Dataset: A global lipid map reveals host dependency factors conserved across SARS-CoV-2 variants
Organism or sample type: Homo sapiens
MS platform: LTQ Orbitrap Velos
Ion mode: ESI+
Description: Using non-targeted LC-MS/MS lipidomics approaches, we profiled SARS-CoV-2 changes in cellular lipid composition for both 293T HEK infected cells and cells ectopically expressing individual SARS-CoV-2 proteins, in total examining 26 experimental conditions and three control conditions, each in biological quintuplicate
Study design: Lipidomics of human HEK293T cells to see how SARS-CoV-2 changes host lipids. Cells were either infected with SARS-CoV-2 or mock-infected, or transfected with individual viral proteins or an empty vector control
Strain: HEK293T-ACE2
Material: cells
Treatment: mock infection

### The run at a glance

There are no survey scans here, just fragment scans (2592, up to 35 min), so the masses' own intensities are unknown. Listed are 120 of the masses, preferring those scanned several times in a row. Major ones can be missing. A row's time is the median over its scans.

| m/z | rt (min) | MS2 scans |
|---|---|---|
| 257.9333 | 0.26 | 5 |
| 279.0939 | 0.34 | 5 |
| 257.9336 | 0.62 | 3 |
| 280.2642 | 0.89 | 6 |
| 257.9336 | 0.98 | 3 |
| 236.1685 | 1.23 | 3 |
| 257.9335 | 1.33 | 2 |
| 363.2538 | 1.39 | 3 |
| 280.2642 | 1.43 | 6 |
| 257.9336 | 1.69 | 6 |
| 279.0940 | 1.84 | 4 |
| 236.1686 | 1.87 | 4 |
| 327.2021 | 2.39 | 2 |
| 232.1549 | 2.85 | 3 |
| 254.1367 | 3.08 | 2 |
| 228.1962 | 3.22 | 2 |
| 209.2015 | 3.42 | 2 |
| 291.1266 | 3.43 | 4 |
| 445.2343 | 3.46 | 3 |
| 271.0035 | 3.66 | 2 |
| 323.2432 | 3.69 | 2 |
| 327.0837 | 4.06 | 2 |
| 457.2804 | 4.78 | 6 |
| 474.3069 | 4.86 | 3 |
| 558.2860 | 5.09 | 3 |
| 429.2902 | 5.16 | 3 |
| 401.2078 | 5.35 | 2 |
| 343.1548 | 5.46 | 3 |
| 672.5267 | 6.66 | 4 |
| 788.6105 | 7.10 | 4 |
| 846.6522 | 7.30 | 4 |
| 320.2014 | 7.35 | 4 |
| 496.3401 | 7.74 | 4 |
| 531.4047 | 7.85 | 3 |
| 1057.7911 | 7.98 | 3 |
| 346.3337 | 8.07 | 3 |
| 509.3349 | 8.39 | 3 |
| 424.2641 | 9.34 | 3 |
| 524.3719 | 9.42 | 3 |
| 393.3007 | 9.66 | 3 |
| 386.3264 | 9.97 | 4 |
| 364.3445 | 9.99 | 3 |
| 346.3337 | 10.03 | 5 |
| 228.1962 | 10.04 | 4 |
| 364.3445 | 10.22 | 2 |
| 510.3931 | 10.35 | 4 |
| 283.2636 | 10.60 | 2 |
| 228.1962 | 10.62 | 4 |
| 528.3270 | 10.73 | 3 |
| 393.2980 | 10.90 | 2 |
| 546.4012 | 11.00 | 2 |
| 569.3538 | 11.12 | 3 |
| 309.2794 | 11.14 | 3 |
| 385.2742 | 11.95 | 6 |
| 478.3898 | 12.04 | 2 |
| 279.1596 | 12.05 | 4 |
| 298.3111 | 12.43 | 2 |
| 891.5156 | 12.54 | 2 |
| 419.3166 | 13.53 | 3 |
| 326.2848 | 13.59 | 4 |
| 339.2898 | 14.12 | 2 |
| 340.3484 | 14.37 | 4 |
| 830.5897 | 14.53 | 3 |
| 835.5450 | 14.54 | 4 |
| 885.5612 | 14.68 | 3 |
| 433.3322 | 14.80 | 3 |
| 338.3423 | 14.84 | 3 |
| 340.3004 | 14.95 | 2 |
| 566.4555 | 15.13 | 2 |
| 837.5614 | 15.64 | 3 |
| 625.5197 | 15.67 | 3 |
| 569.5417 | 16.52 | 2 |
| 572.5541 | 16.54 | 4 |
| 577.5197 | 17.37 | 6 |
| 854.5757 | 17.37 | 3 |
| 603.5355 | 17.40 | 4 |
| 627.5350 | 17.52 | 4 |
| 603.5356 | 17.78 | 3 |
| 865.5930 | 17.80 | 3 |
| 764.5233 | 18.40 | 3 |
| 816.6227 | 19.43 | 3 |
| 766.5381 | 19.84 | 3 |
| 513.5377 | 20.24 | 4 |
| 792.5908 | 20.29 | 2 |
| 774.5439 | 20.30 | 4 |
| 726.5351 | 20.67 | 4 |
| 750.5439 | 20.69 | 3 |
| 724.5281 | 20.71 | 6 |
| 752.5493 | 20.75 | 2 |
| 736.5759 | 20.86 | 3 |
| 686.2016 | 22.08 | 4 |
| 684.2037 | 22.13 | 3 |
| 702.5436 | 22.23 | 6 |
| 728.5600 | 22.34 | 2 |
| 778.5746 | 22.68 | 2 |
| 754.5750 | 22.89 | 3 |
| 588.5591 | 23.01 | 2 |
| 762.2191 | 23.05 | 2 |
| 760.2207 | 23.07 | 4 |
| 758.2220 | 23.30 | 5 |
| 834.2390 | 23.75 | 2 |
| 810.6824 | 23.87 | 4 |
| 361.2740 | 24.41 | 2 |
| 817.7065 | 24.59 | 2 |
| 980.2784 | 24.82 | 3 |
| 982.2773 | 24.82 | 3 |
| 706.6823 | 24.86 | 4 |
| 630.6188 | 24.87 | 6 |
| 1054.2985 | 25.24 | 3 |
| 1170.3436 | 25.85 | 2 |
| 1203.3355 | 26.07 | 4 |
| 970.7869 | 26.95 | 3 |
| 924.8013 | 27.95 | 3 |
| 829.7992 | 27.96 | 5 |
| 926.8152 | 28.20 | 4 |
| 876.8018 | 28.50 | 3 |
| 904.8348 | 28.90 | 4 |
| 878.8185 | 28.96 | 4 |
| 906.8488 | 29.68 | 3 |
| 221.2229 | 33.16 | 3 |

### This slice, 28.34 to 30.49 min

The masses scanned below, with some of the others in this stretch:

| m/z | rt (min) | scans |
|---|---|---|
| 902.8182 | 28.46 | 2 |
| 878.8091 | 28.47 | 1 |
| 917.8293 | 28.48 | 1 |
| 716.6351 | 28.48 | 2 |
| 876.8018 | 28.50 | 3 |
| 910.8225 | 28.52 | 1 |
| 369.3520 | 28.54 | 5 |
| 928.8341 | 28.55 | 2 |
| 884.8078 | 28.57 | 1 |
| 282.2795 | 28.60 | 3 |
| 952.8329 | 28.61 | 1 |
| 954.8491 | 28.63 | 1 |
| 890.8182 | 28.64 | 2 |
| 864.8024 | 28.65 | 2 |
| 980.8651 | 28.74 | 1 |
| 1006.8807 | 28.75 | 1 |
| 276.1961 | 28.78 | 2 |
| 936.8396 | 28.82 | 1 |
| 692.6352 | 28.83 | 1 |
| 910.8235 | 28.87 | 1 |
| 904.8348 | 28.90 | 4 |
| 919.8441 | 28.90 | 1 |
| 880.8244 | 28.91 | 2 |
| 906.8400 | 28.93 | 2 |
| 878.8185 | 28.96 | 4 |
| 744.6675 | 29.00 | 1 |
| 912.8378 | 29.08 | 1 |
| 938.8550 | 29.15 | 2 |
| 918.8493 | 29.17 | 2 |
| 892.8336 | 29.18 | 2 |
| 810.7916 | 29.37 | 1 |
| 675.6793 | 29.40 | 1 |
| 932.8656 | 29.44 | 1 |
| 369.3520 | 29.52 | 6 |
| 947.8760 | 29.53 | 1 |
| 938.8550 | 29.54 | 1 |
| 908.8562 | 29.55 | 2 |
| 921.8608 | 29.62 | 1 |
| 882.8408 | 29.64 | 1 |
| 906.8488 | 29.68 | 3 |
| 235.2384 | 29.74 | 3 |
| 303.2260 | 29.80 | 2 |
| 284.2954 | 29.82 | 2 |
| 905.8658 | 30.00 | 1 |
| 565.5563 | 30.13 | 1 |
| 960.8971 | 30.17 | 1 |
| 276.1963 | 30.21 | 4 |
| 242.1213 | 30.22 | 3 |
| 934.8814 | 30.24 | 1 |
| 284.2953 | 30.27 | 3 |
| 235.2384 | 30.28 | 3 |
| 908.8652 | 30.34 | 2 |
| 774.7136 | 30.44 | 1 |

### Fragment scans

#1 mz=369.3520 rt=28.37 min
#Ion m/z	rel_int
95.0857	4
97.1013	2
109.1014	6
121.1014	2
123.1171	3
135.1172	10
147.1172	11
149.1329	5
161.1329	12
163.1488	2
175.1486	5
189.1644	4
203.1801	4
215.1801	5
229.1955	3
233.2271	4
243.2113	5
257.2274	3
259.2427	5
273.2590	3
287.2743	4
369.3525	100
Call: Composition C27H45+; not identified further. Likely class: Steroids and steroid derivatives.

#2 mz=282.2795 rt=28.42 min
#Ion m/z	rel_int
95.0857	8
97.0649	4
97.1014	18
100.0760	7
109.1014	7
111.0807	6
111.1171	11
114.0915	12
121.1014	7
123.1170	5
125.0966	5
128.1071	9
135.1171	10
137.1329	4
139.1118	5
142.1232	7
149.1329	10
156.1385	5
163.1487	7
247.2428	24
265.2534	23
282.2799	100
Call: [M+H]+ of FA 18:1 amide, C18H35NO; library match, given at the level the spectrum supports. (fatty acid amide)

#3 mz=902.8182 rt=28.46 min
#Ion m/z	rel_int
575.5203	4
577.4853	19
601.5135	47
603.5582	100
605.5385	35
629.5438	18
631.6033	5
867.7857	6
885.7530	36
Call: Composition C57H108NO6+; not identified further. Likely class: Glycerolipids.

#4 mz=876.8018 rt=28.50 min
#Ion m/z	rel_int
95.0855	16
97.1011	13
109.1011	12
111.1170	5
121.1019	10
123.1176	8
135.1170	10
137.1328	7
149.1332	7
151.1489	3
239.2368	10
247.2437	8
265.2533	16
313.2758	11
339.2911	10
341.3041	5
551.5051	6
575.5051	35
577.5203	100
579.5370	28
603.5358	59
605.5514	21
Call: Peaks explained: 603.5358 C39H71O4+, 577.5203 C37H69O4+, 575.5051 C37H67O4+. Level 3: TG 52:2 | C55H102O6 | [M+NH4]+.

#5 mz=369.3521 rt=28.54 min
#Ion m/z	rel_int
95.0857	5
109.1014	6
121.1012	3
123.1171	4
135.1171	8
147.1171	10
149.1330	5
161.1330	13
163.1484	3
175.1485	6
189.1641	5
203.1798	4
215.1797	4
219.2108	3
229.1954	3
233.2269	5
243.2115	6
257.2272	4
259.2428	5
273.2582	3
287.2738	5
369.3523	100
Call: Composition C27H45+; not identified further. Likely class: Steroids and steroid derivatives.

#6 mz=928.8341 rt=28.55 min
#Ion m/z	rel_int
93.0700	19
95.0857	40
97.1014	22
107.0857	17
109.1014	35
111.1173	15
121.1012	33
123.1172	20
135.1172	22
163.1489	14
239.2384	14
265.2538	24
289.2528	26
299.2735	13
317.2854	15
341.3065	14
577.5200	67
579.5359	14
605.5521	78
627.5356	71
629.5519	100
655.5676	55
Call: Lipid: TG 56:4 (C59H106O6, [M+NH4]+).

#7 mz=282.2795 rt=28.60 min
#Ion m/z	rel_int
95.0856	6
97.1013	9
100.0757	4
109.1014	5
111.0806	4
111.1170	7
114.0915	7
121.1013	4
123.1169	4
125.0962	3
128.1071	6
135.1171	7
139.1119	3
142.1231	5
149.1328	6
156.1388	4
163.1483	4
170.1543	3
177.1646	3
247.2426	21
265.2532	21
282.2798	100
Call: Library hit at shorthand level: FA 18:1 amide | C18H35NO | [M+H]+. Compound class: fatty acid amide.

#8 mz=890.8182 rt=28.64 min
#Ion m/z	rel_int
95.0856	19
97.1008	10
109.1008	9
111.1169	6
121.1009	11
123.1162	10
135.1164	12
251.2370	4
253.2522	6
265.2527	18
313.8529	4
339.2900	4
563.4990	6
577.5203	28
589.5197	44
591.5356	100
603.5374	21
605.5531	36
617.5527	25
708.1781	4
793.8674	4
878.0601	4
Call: triacylglycerol; TG 53:2; C56H104O6; [M+NH4]+.

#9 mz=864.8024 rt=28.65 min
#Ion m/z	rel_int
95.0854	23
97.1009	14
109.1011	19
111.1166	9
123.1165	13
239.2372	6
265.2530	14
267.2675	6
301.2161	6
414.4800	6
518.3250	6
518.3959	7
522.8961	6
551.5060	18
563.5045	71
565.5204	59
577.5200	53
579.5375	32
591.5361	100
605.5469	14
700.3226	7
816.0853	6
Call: Level 3: TG 51:1 | C54H102O6 | [M+NH4]+.

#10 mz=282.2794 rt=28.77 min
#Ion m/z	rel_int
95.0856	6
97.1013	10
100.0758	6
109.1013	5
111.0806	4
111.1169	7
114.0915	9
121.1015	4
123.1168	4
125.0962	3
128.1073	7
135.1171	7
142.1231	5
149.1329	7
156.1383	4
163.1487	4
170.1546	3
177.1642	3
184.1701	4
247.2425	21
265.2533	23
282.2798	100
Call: The precursor loses H3N (ammonia) to 265.2533. C18H35NO, seen as [M+H]+: FA 18:1 amide. Class: fatty acid amide.

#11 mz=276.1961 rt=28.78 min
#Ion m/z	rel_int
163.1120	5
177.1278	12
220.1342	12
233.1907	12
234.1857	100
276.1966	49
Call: Peaks explained: 234.1857 C15H24NO+, 220.1342 C13H18NO2+, 177.1278 C12H17O+. Composition C17H26NO2+; not identified further.

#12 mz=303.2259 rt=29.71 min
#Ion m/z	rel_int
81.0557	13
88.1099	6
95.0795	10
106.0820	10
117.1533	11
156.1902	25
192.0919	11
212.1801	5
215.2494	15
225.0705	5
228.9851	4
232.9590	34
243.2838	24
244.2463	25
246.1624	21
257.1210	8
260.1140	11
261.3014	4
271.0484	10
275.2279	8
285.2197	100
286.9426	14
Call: Tentative composition C13H32N2NaO4+. This ion alone may not settle the call. Some main peaks are unassigned, so the spectrum may be mixed.

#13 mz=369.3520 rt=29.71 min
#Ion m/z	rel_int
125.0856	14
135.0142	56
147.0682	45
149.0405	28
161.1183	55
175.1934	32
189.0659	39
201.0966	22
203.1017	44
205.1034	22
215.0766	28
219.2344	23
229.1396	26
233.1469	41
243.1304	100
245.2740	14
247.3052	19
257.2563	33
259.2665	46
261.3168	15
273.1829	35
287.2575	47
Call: Composition C27H45+; not identified further. A better scan would help confirm this. Some main peaks are unassigned, so the spectrum may be mixed.

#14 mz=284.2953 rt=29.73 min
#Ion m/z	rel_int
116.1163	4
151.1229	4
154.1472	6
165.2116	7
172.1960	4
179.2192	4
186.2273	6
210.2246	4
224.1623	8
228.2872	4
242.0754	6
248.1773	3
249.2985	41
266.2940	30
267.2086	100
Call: Tentative composition C18H38NO+. Some main peaks are unassigned, so the spectrum may be mixed.

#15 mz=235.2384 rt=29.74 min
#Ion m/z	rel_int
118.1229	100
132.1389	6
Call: Assigned ions: 132.1389 C7H18NO+, 118.1229 C6H16NO+. Tentative composition C12H31N2O2+.

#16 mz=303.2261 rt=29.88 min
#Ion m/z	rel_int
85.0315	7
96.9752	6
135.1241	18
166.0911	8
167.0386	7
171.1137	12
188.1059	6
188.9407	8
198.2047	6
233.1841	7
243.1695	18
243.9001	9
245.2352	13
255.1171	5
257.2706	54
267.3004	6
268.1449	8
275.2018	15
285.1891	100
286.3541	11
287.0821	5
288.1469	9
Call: Tentative composition C13H32N2NaO4+. This ion alone may not settle the call.

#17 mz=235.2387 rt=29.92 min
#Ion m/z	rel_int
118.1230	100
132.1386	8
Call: Composition C12H31N2O2+; not identified further. A better scan would help confirm this.

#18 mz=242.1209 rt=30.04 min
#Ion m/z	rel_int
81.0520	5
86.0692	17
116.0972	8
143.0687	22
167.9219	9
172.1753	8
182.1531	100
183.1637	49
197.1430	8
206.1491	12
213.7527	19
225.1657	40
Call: Tentative composition C12H20NO2S+. A better scan would help confirm this. Some main peaks are unassigned, so the spectrum may be mixed.

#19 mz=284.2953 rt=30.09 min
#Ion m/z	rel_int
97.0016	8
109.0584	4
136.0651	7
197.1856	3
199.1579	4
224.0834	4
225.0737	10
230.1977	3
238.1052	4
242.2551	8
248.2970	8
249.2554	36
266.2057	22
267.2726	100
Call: Tentative composition C18H38NO+.

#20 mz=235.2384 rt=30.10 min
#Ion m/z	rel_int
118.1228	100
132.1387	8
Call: Tentative composition C12H31N2O2+.

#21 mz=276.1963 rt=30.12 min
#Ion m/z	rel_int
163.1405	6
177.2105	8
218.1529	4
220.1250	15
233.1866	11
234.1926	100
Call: Composition C17H26NO2+; not identified further. A better scan would help confirm this. Some main peaks are unassigned, so the spectrum may be mixed.

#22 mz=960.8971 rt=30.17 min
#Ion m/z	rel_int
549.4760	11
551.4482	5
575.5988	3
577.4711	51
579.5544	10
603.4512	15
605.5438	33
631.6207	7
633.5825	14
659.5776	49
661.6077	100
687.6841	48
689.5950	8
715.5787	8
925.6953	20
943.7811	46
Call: Composition C61H118NO6+; not identified further.

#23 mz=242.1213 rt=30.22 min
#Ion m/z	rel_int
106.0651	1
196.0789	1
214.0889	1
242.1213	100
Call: Neutral losses: C2H6O to 196.0789. C12H20NO2S+; most likely C12H19NO2S as [M+H]+. No structure assigned. A better scan would help confirm this.

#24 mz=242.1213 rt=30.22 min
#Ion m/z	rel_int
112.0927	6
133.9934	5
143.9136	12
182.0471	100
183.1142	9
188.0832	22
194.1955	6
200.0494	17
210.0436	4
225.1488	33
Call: Tentative composition C12H20NO2S+. A better scan would help confirm this. Some main peaks are unassigned, so the spectrum may be mixed.

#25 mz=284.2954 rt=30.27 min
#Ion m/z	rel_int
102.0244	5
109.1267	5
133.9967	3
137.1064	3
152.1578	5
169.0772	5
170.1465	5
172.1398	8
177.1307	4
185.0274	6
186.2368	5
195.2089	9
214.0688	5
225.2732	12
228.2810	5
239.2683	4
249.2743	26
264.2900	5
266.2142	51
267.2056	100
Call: Tentative composition C18H38NO+. Some main peaks are unassigned, so the spectrum may be mixed.

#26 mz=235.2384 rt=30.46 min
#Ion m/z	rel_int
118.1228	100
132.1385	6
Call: Tentative composition C12H31N2O2+.

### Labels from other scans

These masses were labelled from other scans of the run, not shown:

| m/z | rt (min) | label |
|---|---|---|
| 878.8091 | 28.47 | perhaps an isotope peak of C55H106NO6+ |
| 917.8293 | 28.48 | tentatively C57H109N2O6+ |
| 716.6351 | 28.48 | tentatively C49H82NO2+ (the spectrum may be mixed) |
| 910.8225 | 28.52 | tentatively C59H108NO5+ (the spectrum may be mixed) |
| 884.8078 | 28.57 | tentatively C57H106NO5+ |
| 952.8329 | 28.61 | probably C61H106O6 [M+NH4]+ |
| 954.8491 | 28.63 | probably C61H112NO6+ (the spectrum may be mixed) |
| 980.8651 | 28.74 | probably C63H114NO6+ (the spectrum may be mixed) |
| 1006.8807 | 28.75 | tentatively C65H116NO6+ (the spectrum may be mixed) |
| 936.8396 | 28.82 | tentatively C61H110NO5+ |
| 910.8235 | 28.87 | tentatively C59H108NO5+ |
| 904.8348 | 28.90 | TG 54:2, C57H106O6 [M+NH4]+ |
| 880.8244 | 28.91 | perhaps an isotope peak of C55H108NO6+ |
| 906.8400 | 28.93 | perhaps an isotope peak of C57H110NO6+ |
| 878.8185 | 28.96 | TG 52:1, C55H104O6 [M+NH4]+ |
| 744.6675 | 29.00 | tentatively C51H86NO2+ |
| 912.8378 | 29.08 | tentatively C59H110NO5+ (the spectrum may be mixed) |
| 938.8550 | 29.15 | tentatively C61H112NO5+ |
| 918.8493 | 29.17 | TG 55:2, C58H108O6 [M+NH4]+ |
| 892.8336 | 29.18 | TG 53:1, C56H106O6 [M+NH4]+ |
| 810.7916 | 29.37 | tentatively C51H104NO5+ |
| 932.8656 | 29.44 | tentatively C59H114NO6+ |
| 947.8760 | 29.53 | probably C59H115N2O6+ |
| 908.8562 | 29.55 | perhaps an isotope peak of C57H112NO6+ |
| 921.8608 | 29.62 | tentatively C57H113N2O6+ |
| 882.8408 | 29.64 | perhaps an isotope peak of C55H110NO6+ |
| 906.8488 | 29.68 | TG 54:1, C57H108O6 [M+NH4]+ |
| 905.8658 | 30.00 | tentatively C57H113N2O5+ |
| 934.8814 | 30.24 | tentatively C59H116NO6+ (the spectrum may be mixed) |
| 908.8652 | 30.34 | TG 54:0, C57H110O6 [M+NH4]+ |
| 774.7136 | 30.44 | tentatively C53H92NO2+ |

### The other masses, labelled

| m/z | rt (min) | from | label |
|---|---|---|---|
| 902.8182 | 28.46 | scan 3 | C57H108NO6+ |
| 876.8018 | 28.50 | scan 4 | TG 52:2, C55H102O6 [M+NH4]+ |
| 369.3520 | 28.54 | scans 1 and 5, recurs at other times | C27H45+ (perhaps background, or a peak's tail) |
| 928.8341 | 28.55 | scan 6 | TG 56:4, C59H106O6 [M+NH4]+ |
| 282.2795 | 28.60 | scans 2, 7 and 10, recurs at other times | putatively FA 18:1 amide, C18H35NO [M+H]+, usually a lab contaminant (perhaps background, or a peak's tail) |
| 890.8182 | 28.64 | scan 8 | TG 53:2, C56H104O6 [M+NH4]+ |
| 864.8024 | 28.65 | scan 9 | TG 51:1, C54H102O6 [M+NH4]+ |
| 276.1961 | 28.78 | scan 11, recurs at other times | C17H26NO2+ (perhaps background, or a peak's tail) |
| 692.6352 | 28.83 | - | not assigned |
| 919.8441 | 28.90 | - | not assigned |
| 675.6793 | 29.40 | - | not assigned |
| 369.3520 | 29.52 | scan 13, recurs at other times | probably C27H45+ (the spectrum may be mixed) (perhaps background, or a peak's tail) |
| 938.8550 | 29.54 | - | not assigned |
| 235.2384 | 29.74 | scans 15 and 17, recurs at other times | tentatively C12H31N2O2+ (perhaps background, or a peak's tail) |
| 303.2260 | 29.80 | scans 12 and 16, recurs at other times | tentatively C13H32N2NaO4+ (the spectrum may be mixed) (perhaps background, or a peak's tail) |
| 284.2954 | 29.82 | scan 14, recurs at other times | tentatively C18H38NO+ (the spectrum may be mixed) (perhaps background, or a peak's tail) |
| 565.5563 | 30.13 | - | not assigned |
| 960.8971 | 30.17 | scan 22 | probably C61H118NO6+ |
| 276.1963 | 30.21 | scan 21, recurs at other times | probably C17H26NO2+ (the spectrum may be mixed) (perhaps background, or a peak's tail) |
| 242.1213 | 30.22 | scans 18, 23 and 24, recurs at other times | probably C12H19NO2S [M+H]+ (perhaps background, or a peak's tail) |
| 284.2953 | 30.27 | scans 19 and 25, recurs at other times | tentatively C18H38NO+ (perhaps background, or a peak's tail) |
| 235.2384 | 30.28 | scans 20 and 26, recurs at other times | tentatively C12H31N2O2+ (perhaps background, or a peak's tail) |